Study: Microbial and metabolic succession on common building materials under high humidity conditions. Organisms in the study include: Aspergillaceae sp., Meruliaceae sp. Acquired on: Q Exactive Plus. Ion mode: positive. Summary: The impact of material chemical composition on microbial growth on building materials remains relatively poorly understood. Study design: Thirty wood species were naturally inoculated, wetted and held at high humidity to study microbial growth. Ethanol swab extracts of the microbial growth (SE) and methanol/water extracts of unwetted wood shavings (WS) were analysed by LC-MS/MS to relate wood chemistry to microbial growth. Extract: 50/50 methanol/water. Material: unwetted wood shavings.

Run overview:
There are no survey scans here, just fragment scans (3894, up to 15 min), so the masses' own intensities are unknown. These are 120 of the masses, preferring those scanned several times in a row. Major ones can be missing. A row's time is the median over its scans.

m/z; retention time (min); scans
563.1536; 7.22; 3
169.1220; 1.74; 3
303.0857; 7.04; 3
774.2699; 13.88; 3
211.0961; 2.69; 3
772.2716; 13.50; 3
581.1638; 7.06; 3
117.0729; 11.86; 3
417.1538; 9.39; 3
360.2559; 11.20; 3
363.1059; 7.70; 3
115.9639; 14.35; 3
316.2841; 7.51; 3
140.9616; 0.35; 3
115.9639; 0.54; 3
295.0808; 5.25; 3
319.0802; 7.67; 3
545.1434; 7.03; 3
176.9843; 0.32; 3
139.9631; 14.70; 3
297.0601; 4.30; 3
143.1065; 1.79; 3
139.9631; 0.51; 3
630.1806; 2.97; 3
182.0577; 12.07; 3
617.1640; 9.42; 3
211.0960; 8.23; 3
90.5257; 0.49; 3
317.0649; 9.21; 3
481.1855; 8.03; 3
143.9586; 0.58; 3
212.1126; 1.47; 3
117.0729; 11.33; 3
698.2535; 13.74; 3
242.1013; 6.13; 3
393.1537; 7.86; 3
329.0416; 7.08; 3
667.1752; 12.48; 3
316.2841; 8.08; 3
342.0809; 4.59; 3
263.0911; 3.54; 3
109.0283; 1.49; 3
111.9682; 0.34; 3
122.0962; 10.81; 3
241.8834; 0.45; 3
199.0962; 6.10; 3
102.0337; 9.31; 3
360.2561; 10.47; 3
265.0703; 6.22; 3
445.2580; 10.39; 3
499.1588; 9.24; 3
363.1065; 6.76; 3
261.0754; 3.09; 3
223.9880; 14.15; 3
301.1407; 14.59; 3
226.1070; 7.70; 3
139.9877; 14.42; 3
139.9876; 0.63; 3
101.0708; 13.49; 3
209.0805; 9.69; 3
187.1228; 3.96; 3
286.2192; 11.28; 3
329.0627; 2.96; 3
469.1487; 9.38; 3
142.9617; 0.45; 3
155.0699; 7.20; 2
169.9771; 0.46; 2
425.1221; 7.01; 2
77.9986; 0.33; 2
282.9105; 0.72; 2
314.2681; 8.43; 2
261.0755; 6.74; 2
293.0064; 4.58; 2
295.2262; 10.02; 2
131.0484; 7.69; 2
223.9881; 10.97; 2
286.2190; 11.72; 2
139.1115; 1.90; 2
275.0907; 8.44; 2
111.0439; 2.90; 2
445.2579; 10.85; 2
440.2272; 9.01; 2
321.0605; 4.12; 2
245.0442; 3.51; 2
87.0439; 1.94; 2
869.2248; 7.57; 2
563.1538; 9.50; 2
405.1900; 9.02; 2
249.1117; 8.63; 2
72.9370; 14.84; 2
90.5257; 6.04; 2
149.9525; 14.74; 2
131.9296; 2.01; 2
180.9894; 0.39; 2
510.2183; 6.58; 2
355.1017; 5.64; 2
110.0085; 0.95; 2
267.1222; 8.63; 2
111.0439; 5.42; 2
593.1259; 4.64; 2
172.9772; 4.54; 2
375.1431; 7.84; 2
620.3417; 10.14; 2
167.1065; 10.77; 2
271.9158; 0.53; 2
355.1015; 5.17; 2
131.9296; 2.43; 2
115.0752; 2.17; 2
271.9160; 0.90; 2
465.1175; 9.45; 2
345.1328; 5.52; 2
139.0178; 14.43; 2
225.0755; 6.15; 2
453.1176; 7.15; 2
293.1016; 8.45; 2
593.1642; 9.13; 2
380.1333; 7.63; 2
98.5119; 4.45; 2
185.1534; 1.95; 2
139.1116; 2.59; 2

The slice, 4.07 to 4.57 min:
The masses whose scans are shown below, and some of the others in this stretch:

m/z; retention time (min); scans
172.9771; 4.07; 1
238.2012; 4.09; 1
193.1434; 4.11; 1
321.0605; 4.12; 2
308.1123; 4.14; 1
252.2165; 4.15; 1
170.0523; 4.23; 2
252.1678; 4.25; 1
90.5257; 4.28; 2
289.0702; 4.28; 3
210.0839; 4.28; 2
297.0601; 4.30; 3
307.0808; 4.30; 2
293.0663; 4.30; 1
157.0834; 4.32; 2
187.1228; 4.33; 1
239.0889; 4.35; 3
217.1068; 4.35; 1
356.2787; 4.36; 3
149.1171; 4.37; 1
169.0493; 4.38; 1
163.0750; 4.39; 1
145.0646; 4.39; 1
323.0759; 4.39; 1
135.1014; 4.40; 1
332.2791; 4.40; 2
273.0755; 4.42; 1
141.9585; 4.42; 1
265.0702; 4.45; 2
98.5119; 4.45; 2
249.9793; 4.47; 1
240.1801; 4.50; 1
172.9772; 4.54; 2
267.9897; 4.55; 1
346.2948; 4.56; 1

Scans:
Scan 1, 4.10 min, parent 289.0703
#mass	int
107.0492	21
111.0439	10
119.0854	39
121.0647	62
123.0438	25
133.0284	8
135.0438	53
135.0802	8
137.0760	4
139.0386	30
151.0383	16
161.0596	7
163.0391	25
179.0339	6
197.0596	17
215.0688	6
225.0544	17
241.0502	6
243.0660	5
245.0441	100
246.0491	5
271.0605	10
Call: Ion C15H13O6+, likely [M+H]+ of C15H12O6; structure open.
Peaks: 271.0605 C15H11O5+ (H2O lost) | 245.0441 C13H9O5+ (C2H4O lost) | 225.0544 C14H9O3+ (CH2O2 + H2O lost) | 197.0596 C13H9O2+ (C2H4O4 lost) | 179.0339 C9H7O4+ | 163.0391 C9H7O3+ | 161.0596 C10H9O2+ | 151.0383 C8H7O3+ | 139.0386 C7H7O3+ | 135.0438 C8H7O2+ | 133.0284 C8H5O2+ | 123.0438 C7H7O2+ | 121.0647 C8H9O+ | 111.0439 C6H7O2+ | 107.0492 C7H7O+

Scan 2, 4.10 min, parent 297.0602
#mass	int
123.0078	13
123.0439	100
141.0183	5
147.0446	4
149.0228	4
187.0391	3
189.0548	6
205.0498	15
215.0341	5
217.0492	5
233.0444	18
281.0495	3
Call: The ion is C13H13O8+.
Peaks: 233.0444 C12H9O5+ (CH2O2 + H2O lost) | 217.0492 C12H9O4+ (CH4O4 lost) | 215.0341 C12H7O4+ | 205.0498 C11H9O4+ (C2H4O4 lost) | 189.0548 C11H9O3+ | 141.0183 C6H5O4+ | 123.0439 C7H7O2+

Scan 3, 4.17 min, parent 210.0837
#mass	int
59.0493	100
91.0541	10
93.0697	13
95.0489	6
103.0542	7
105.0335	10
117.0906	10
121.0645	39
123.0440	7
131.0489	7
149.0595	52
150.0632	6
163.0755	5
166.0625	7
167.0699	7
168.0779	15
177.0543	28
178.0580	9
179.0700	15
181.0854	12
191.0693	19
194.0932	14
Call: Ion formula probably C11H13O4+. What was isolated is the M+1 isotope of that ion.

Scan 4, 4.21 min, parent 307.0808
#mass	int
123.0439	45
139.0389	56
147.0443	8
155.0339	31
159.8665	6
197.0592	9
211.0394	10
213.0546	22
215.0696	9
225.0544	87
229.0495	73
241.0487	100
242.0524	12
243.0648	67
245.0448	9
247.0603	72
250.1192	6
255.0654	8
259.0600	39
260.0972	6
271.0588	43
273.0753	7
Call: The ion is C15H15O7+.
Peaks: 271.0588 C15H11O5+ (2 H2O lost) | 259.0600 C14H11O5+ (CH4O2 lost) | 247.0603 C13H11O5+ (C2H4O2 lost) | 245.0448 C13H9O5+ (C2H6O2 lost) | 243.0648 C14H11O4+ (CH2O2 + H2O lost) | 241.0487 C14H9O4+ | 229.0495 C13H9O4+ (C2H6O3 lost) | 225.0544 C14H9O3+ | 215.0696 C13H11O3+ (C2H4O4 lost) | 213.0546 C13H9O3+ (C2H6O4 lost) | 211.0394 C13H7O3+ | 197.0592 C13H9O2+ | 155.0339 C7H7O4+ | 147.0443 C9H7O2+ | 139.0389 C7H7O3+ | 123.0439 C7H7O2+

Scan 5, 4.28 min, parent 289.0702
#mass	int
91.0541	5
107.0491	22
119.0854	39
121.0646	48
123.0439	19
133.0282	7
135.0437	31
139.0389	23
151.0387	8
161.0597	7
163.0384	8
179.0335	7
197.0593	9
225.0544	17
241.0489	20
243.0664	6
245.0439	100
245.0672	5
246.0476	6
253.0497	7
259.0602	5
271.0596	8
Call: Ion C15H13O6+, likely [M+H]+ of C15H12O6; structure open.
Peaks: 271.0596 C15H11O5+ (H2O lost) | 259.0602 C14H11O5+ (CH2O lost) | 253.0497 C15H9O4+ (2 H2O lost) | 245.0439 C13H9O5+ (C2H4O lost) | 241.0489 C14H9O4+ (CH4O2 lost) | 225.0544 C14H9O3+ (CH2O2 + H2O lost) | 197.0593 C13H9O2+ (C2H4O4 lost) | 179.0335 C9H7O4+ | 163.0384 C9H7O3+ | 161.0597 C10H9O2+ | 151.0387 C8H7O3+ | 139.0389 C7H7O3+ | 135.0437 C8H7O2+ | 133.0282 C8H5O2+ | 123.0439 C7H7O2+ | 121.0646 C8H9O+ | 107.0491 C7H7O+ | 91.0541 C7H7+

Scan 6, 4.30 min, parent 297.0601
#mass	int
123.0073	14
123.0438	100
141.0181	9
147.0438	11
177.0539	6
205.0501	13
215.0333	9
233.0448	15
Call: The ion is C13H13O8+.
Peaks: 233.0448 C12H9O5+ (CH2O2 + H2O lost) | 215.0333 C12H7O4+ | 205.0501 C11H9O4+ (C2H4O4 lost) | 177.0539 C10H9O3+ | 147.0438 C9H7O2+ | 141.0181 C6H5O4+ | 123.0438 C7H7O2+

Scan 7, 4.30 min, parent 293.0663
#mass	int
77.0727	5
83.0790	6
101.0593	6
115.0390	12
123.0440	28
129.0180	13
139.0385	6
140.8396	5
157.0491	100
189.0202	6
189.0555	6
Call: Ion C14H13O7+, likely [M+H]+ of C14H12O7; structure open.
Peaks: 157.0491 C7H9O4+ | 139.0385 C7H7O3+ | 129.0180 C5H5O4+ | 123.0440 C7H7O2+ | 115.0390 C5H7O3+

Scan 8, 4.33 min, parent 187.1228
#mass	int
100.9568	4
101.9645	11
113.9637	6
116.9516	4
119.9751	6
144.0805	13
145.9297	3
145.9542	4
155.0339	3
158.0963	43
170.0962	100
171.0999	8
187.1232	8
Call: Ion C12H15N2+, likely [M+H]+ of C12H14N2; structure open.
Peaks: 187.1232 C12H15N2+ precursor | 170.0962 C12H12N+ (NH3 lost) | 158.0963 C11H12N+ (CH3N lost) | 144.0805 C10H10N+ (C2H5N lost)

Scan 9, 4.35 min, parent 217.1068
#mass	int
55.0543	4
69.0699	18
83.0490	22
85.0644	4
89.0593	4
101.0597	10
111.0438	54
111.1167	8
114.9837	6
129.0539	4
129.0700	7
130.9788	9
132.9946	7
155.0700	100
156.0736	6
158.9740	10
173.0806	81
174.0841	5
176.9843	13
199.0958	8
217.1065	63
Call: The ion is C10H17O5+.
Peaks: 217.1065 C10H17O5+ precursor | 199.0958 C10H15O4+ (H2O lost) | 173.0806 C8H13O4+ (C2H4O lost) | 155.0700 C8H11O3+ (C2H6O2 lost) | 111.1167 C8H15+ | 111.0438 C6H7O2+ | 101.0597 C5H9O2+ | 89.0593 C4H9O2+ | 83.0490 C5H7O+ | 69.0699 C5H9+ | 55.0543 C4H7+

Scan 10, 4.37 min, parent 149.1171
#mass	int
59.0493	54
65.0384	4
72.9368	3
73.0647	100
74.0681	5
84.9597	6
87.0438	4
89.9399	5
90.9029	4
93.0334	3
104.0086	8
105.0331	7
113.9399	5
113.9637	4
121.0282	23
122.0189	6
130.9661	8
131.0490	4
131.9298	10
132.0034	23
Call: Ion C7H17O3+, likely [M+H]+ of C7H16O3; structure open.
Peaks: 73.0647 C4H9O+ (C3H8O2 lost) | 59.0493 C3H7O+ (C4H10O2 lost)

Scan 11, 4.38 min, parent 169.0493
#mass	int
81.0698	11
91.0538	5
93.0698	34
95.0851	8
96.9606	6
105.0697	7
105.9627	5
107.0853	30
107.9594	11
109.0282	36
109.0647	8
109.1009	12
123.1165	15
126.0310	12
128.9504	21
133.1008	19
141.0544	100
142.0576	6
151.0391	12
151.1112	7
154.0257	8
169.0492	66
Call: Ion C8H9O4+, likely [M+H]+ of C8H8O4; structure open.
Peaks: 169.0492 C8H9O4+ precursor | 151.0391 C8H7O3+ (H2O lost) | 141.0544 C7H9O3+ (CO lost) | 126.0310 C6H6O3+• | 109.0282 C6H5O2+ (C2H4O2 lost) | 91.0538 C7H7+ (CH2O4 lost) | 81.0698 C6H9+ (C2O4 lost)
Chance of each structure for C8H8O4 [M+H]+: 2,6-Dimethoxyquinone, COC1=CC(=O)C=C(OC)C1=O 0.16 | 2,5-Dimethoxy-1,4-benzoquinone, COC1=CC(=O)C(OC)=CC1=O 0.10 | 4,5-dimethoxycyclohexa-3,5-diene-1,2-dione, COC1=CC(=O)C(=O)C=C1OC 0.04 | 3,5-dimethoxycyclohexa-3,5-diene-1,2-dione, COC1=CC(=O)C(=O)C(OC)=C1 0.04 | not listed 0.66

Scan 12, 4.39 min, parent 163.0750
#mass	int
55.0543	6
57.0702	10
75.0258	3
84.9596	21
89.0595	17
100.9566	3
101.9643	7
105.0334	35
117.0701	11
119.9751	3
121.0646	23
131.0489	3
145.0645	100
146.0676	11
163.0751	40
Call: The ion is C10H11O2+.
Peaks: 163.0751 C10H11O2+ precursor | 145.0645 C10H9O+ (H2O lost) | 121.0646 C8H9O+ (C2H2O lost) | 117.0701 C9H9+ (CH2O2 lost) | 105.0334 C7H5O+ (C3H6O lost) | 55.0543 C4H7+

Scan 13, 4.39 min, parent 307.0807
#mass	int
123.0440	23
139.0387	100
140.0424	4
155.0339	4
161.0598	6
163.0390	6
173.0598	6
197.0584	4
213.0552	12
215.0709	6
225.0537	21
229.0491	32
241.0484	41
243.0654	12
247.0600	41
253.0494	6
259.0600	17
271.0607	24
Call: The ion is C15H15O7+.
Peaks: 271.0607 C15H11O5+ (2 H2O lost) | 259.0600 C14H11O5+ (CH4O2 lost) | 253.0494 C15H9O4+ (3 H2O lost) | 247.0600 C13H11O5+ (C2H4O2 lost) | 243.0654 C14H11O4+ (CH2O2 + H2O lost) | 241.0484 C14H9O4+ | 229.0491 C13H9O4+ (C2H6O3 lost) | 225.0537 C14H9O3+ | 215.0709 C13H11O3+ (C2H4O4 lost) | 213.0552 C13H9O3+ (C2H6O4 lost) | 197.0584 C13H9O2+ | 173.0598 C11H9O2+ | 163.0390 C9H7O3+ | 161.0598 C10H9O2+ | 139.0387 C7H7O3+ | 123.0440 C7H7O2+

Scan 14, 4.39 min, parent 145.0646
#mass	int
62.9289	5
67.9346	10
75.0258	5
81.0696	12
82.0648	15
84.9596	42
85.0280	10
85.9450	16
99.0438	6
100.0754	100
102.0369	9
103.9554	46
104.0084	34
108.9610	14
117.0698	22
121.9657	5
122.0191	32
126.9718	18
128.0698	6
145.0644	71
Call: The ion is C10H9O+. Another ion of the same compound would help confirm this. Much of the strong signal is not assigned to this ion.

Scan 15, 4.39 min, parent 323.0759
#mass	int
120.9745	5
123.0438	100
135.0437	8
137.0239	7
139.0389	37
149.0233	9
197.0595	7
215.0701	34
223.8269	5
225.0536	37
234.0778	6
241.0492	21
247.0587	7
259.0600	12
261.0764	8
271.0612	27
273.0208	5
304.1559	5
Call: Ion formula probably C15H15O8+.
Peaks: 261.0764 C14H13O5+ (CH2O3 lost) | 259.0600 C14H11O5+ (CH2O2 + H2O lost) | 247.0587 C13H11O5+ (C2H4O3 lost) | 241.0492 C14H9O4+ | 225.0536 C14H9O3+ | 215.0701 C13H11O3+ | 197.0595 C13H9O2+ | 149.0233 C8H5O3+ | 139.0389 C7H7O3+ | 137.0239 C7H5O3+ | 135.0437 C8H7O2+ | 123.0438 C7H7O2+
Chance of each structure for C15H14O8 [M+H]+: O=C(O)CC1OC(=O)C=C1C1Oc2cc(O)cc(O)c2CC1O 0.35 | O=C1C=C(C2Oc3cc(O)cc(O)c3CC2O)CC(C(=O)O)O1 0.08 | Oc1cc(O)c(C2Oc3cc(O)cc(O)c3C(O)C2O)c(O)c1 0.06 | not listed 0.51

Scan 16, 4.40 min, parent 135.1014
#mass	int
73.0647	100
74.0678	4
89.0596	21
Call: The ion is C6H15O3+.
Peaks: 89.0596 C4H9O2+ (C2H6O lost) | 73.0647 C4H9O+ (C2H6O2 lost)

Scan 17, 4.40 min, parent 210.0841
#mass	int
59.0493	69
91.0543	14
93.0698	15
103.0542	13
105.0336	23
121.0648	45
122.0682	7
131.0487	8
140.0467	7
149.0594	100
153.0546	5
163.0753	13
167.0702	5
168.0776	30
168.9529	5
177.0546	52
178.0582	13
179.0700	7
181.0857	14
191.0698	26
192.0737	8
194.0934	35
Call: Ion formula probably C11H13O4+. What was isolated is the M+1 isotope of that ion.

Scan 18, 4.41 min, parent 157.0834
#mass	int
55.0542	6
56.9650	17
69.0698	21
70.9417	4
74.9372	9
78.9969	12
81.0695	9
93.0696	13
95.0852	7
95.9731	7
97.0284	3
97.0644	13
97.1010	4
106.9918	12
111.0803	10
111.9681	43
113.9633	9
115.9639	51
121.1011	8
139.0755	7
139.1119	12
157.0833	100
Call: The ion is C6H14NaO3+. Another ion of the same compound would help confirm this. Much of the strong signal is not assigned to this ion.

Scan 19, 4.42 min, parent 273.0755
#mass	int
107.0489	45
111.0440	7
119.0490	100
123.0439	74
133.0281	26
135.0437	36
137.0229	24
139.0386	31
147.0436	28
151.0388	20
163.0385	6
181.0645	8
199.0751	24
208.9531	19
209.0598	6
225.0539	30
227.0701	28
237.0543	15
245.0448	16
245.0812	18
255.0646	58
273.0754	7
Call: Ion C15H13O5+, likely [M+H]+ of C15H12O5; structure open.
Peaks: 273.0754 C15H13O5+ precursor | 255.0646 C15H11O4+ (H2O lost) | 245.0812 C14H13O4+ (CO lost) | 245.0448 C13H9O5+ (C2H4 lost) | 237.0543 C15H9O3+ (2 H2O lost) | 227.0701 C14H11O3+ (CH2O2 lost) | 225.0539 C14H9O3+ (CH4O2 lost) | 209.0598 C14H9O2+ (CH2O2 + H2O lost) | 199.0751 C13H11O2+ (C2H2O3 lost) | 181.0645 C13H9O+ (C2H4O4 lost) | 163.0385 C9H7O3+ | 151.0388 C8H7O3+ | 147.0436 C9H7O2+ | 139.0386 C7H7O3+ | 137.0229 C7H5O3+ | 135.0437 C8H7O2+ | 133.0281 C8H5O2+ | 123.0439 C7H7O2+ | 119.0490 C8H7O+ | 111.0440 C6H7O2+ | 107.0489 C7H7O+

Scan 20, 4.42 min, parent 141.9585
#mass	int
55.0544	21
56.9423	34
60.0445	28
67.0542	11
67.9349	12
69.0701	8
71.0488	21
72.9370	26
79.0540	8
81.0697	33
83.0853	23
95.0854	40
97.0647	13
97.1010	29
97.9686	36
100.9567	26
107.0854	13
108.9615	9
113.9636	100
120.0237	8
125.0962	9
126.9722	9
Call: Reads as iron adduct ion (FeC3H4NO2+).

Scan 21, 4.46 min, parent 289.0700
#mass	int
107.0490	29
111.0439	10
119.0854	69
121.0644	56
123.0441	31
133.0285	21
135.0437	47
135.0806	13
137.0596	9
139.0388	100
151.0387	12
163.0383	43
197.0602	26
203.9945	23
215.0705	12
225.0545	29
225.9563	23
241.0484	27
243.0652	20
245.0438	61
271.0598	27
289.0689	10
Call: Ion C15H13O6+, likely [M+H]+ of C15H12O6; structure open.
Peaks: 289.0689 C15H13O6+ precursor | 271.0598 C15H11O5+ (H2O lost) | 245.0438 C13H9O5+ (C2H4O lost) | 243.0652 C14H11O4+ (CH2O2 lost) | 241.0484 C14H9O4+ (CH4O2 lost) | 225.0545 C14H9O3+ (CH2O2 + H2O lost) | 215.0705 C13H11O3+ (C2H2O3 lost) | 197.0602 C13H9O2+ (C2H4O4 lost) | 163.0383 C9H7O3+ | 151.0387 C8H7O3+ | 139.0388 C7H7O3+ | 137.0596 C8H9O2+ | 135.0437 C8H7O2+ | 133.0285 C8H5O2+ | 123.0441 C7H7O2+ | 121.0644 C8H9O+ | 111.0439 C6H7O2+ | 107.0490 C7H7O+

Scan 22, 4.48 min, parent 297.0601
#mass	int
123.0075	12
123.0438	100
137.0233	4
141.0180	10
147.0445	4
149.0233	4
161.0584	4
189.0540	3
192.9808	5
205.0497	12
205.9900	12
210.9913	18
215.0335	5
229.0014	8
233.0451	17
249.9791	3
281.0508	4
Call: The ion is C13H13O8+.
Peaks: 233.0451 C12H9O5+ (CH2O2 + H2O lost) | 215.0335 C12H7O4+ | 205.0497 C11H9O4+ (C2H4O4 lost) | 141.0180 C6H5O4+ | 123.0438 C7H7O2+

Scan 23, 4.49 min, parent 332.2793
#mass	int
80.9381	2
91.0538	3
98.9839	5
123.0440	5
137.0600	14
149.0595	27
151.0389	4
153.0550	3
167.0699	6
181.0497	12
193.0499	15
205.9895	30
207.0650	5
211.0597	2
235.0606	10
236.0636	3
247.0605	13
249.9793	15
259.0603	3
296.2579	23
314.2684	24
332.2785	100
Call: The ion is C18H38NO4+. This scan alone may not settle the call.

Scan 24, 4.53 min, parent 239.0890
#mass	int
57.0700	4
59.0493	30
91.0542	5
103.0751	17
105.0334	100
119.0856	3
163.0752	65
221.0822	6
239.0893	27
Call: Tentatively Lactone G (AA-DEG), O=C1CCCCC(=O)OCCOCCO1 (C10H16O5, [M+Na]+). Another ion of the same compound would help confirm this.
Peaks: 239.0893 C10H16NaO5+ precursor | 163.0752 C10H11O2+ | 105.0334 C7H5O+ | 103.0751 C5H11O2+ | 91.0542 C7H7+ | 59.0493 C3H7O+ | 57.0700 C4H9+

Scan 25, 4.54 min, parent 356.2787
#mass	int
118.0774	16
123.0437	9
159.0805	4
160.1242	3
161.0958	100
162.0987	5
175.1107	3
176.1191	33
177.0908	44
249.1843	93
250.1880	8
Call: Tentatively 1,4-bis(2-tert-butylperoxypropan-2-yl)benzene, CC(C)(C)OOC(C)(C)c1ccc(C(C)(C)OOC(C)(C)C)cc1 (C20H34O4, [M+NH4]+).
Peaks: 177.0908 C11H13O2+ | 176.1191 C12H16O+• | 161.0958 C11H13O+ | 159.0805 C11H11O+ | 123.0437 C7H7O2+ | 118.0774 C9H10+•
Chance of each structure for C20H34O4 [M+NH4]+: 1,4-bis(2-tert-butylperoxypropan-2-yl)benzene, CC(C)(C)OOC(C)(C)c1ccc(C(C)(C)OOC(C)(C)C)cc1 0.57 | not listed 0.43

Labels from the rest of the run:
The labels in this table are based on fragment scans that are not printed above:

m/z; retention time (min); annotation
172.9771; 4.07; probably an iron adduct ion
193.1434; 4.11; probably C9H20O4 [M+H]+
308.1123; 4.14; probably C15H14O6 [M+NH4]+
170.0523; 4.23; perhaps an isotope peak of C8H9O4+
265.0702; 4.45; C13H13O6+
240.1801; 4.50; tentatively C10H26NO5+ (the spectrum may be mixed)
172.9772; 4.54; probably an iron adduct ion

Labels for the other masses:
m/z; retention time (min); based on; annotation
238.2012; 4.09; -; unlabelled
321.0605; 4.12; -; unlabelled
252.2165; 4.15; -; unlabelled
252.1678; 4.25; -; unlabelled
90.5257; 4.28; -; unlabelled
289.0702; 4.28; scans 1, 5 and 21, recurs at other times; probably C15H12O6 [M+H]+ (perhaps background, or a peak's tail)
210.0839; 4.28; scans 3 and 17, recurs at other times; perhaps an isotope peak of C11H13O4+ (perhaps background, or a peak's tail)
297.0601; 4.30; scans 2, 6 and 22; C13H13O8+
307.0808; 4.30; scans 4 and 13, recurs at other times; C15H15O7+ (perhaps background, or a peak's tail)
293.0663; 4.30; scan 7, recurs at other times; probably C14H12O7 [M+H]+ (perhaps background, or a peak's tail)
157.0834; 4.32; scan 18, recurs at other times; probably C6H14NaO3+ (the spectrum may be mixed) (perhaps background, or a peak's tail)
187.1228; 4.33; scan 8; probably C12H14N2 [M+H]+
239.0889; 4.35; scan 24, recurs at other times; tentatively Lactone G (AA-DEG), C10H16O5 [M+Na]+, usually a lab contaminant (perhaps background, or a peak's tail)
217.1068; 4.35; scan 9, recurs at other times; C10H17O5+ (perhaps background, or a peak's tail)
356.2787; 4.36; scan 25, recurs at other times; tentatively 1,4-bis(2-tert-butylperoxypropan-2-yl)benzene, C20H34O4 [M+NH4]+, usually a lab contaminant (perhaps background, or a peak's tail)
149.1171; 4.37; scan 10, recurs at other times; probably C7H16O3 [M+H]+ (perhaps background, or a peak's tail)
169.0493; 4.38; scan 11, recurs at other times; probably C8H8O4 [M+H]+ (perhaps background, or a peak's tail)
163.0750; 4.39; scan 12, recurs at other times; C10H11O2+ (perhaps background, or a peak's tail)
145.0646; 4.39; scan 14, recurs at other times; probably C10H9O+ (the spectrum may be mixed) (perhaps background, or a peak's tail)
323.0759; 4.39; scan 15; tentatively C15H15O8+
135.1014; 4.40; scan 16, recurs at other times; C6H15O3+ (perhaps background, or a peak's tail)
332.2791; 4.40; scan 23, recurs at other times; probably C18H38NO4+ (perhaps background, or a peak's tail)
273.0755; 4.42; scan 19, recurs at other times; probably C15H12O5 [M+H]+ (perhaps background, or a peak's tail)
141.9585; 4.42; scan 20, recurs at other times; probably an iron adduct ion (perhaps background, or a peak's tail)
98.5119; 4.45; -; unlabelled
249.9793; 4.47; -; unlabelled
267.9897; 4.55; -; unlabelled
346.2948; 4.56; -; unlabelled